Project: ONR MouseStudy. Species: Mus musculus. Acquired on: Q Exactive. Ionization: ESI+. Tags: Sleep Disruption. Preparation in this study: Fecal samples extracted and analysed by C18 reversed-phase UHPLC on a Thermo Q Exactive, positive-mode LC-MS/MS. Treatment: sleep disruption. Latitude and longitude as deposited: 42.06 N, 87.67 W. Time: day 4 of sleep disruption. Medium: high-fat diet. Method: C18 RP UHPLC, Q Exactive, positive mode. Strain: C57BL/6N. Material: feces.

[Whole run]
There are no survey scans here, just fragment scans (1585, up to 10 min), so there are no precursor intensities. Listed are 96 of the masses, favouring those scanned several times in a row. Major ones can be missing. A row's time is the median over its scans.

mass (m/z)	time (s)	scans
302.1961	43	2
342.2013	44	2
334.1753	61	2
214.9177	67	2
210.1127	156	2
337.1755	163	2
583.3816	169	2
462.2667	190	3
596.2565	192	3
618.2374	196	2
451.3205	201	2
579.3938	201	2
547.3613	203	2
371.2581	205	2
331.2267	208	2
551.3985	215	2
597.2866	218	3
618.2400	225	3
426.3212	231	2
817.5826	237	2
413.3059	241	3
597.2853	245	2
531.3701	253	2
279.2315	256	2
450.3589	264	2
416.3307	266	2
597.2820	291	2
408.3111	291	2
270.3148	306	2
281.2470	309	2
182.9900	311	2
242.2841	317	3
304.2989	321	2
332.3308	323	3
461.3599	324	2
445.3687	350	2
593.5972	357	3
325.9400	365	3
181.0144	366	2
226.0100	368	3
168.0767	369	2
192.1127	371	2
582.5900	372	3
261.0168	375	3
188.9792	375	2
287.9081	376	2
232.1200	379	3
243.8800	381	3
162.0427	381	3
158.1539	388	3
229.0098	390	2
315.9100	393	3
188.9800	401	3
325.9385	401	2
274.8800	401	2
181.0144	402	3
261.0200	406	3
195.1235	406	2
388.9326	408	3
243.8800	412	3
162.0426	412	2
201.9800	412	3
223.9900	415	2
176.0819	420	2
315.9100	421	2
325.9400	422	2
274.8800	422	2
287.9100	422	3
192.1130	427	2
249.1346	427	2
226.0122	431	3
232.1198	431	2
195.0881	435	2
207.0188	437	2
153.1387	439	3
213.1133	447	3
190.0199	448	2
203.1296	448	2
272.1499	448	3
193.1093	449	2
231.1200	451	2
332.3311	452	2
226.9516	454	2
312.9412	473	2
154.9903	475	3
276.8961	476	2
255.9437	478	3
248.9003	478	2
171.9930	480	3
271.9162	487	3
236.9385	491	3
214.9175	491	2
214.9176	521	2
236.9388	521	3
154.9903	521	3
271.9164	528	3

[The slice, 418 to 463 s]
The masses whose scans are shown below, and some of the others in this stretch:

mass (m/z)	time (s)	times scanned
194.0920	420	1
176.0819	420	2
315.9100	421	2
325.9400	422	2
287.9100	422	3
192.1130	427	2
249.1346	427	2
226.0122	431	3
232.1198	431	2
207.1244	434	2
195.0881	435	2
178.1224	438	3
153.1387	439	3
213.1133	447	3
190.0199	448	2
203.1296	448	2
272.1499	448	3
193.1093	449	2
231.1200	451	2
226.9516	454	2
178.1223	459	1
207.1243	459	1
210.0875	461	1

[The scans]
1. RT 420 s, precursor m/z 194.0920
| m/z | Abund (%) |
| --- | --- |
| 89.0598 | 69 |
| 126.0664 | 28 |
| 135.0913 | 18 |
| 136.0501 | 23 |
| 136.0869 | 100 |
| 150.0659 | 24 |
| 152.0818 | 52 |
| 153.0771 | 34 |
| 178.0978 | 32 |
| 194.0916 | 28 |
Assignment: The ion is C9H12N3O2+.
Annotated peaks: 126.0664 = C5H8N3O+; 135.0913 = C8H11N2+; 136.0501 = C6H6N3O+; 136.0869 = C7H10N3+; 150.0659 = C7H8N3O+; 152.0818 = C7H10N3O+; 194.0916 = C9H12N3O2+ (precursor)

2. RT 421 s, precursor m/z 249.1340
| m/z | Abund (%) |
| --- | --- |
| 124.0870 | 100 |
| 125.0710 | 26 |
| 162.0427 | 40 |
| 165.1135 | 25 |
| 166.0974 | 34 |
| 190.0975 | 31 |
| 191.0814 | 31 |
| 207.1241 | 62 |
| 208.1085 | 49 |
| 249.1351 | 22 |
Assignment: The ion is best explained as C12H17N4O2+.
Annotated peaks: 124.0870 = C6H10N3+; 125.0710 = C6H9N2O+; 162.0427 = C8H6N2O2+•; 165.1135 = C8H13N4+; 166.0974 = C8H12N3O+; 190.0975 = C10H12N3O+; 191.0814 = C10H11N2O2+; 207.1241 = C10H15N4O+; 208.1085 = C10H14N3O2+; 249.1351 = C12H17N4O2+ (precursor)

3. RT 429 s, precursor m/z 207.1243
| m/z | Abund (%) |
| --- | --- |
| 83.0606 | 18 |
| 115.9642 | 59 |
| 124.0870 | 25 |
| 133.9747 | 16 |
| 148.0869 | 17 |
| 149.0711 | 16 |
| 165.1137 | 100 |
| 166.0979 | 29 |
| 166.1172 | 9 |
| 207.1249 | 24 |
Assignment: The ion is C10H15N4O+.
Annotated peaks: 83.0606 = C4H7N2+; 124.0870 = C6H10N3+; 148.0869 = C8H10N3+; 149.0711 = C8H9N2O+; 165.1137 = C8H13N4+; 166.0979 = C8H12N3O+; 207.1249 = C10H15N4O+ (precursor)

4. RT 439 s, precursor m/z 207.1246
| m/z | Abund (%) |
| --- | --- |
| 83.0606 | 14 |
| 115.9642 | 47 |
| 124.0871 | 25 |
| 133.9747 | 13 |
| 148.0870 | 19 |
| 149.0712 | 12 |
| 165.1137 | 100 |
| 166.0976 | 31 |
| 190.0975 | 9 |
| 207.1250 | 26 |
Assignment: The ion is C10H15N4O+.
Annotated peaks: 83.0606 = C4H7N2+; 124.0871 = C6H10N3+; 148.0870 = C8H10N3+; 149.0712 = C8H9N2O+; 165.1137 = C8H13N4+; 166.0976 = C8H12N3O+; 190.0975 = C10H12N3O+; 207.1250 = C10H15N4O+ (precursor)

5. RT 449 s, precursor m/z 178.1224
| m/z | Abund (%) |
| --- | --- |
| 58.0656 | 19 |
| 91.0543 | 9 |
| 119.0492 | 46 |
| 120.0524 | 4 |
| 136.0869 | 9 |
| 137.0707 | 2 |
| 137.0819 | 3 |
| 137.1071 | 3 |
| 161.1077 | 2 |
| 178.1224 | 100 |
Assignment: The ion is C11H16NO+.
Annotated peaks: 58.0656 = C3H8N+; 91.0543 = C7H7+; 119.0492 = C8H7O+; 178.1224 = C11H16NO+ (precursor)
Structure candidates for C11H16NO [M]+, most likely first: (2-formylphenyl)methyl-trimethylazanium, C[N+](C)(C)Cc1ccccc1C=O 0.08; (3-formylphenyl)methyl-trimethylazanium, C[N+](C)(C)Cc1cccc(C=O)c1 0.05; none of these 0.87

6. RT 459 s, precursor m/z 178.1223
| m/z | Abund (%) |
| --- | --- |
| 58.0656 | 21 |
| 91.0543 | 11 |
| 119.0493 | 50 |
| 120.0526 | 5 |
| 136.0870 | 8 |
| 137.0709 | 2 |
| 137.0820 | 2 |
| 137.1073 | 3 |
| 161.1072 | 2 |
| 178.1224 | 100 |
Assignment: The ion is C11H16NO+.
Annotated peaks: 58.0656 = C3H8N+; 91.0543 = C7H7+; 119.0493 = C8H7O+; 178.1224 = C11H16NO+ (precursor)
Structure candidates for C11H16NO [M]+, most likely first: (2-formylphenyl)methyl-trimethylazanium, C[N+](C)(C)Cc1ccccc1C=O 0.08; (3-formylphenyl)methyl-trimethylazanium, C[N+](C)(C)Cc1cccc(C=O)c1 0.05; none of these 0.87

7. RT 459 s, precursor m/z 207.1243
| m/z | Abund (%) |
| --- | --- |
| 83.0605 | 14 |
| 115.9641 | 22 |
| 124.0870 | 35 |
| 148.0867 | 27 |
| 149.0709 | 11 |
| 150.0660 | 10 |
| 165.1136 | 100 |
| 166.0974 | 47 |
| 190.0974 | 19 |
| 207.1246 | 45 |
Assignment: The ion is C10H15N4O+.
Annotated peaks: 83.0605 = C4H7N2+; 124.0870 = C6H10N3+; 148.0867 = C8H10N3+; 149.0709 = C8H9N2O+; 150.0660 = C7H8N3O+; 165.1136 = C8H13N4+; 166.0974 = C8H12N3O+; 190.0974 = C10H12N3O+; 207.1246 = C10H15N4O+ (precursor)

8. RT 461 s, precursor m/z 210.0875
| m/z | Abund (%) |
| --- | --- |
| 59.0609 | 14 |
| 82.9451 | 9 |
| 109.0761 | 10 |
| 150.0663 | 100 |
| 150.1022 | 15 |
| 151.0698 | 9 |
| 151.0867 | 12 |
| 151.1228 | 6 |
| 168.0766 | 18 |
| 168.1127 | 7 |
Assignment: Likely formula C9H11N3O3 ([M+H]+, ion C9H12N3O3+).
Annotated peaks: 59.0609 = C2H7N2+; 109.0761 = C6H9N2+; 150.0663 = C7H8N3O+; 151.0867 = C8H11N2O+; 168.0766 = C7H10N3O2+

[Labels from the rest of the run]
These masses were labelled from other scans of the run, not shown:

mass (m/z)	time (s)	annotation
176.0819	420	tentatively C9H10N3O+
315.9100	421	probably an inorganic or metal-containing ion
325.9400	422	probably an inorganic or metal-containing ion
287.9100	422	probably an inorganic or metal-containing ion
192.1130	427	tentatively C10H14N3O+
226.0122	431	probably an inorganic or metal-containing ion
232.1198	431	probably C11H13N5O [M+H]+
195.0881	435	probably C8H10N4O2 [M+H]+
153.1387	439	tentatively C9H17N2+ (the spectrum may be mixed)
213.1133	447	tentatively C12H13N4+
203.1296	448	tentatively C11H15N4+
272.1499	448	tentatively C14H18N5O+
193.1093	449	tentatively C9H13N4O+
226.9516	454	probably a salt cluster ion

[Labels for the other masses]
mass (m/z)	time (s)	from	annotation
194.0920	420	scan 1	C9H12N3O2+
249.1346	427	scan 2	C12H17N4O2+
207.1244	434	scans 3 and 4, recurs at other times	C10H15N4O+ (perhaps background, or a peak's tail)
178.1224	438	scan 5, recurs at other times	C11H16NO+ (perhaps background, or a peak's tail)
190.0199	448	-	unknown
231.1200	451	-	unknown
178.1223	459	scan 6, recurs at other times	C11H16NO+ (perhaps background, or a peak's tail)
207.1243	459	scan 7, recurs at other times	C10H15N4O+ (perhaps background, or a peak's tail)
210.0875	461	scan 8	probably C9H11N3O3 [M+H]+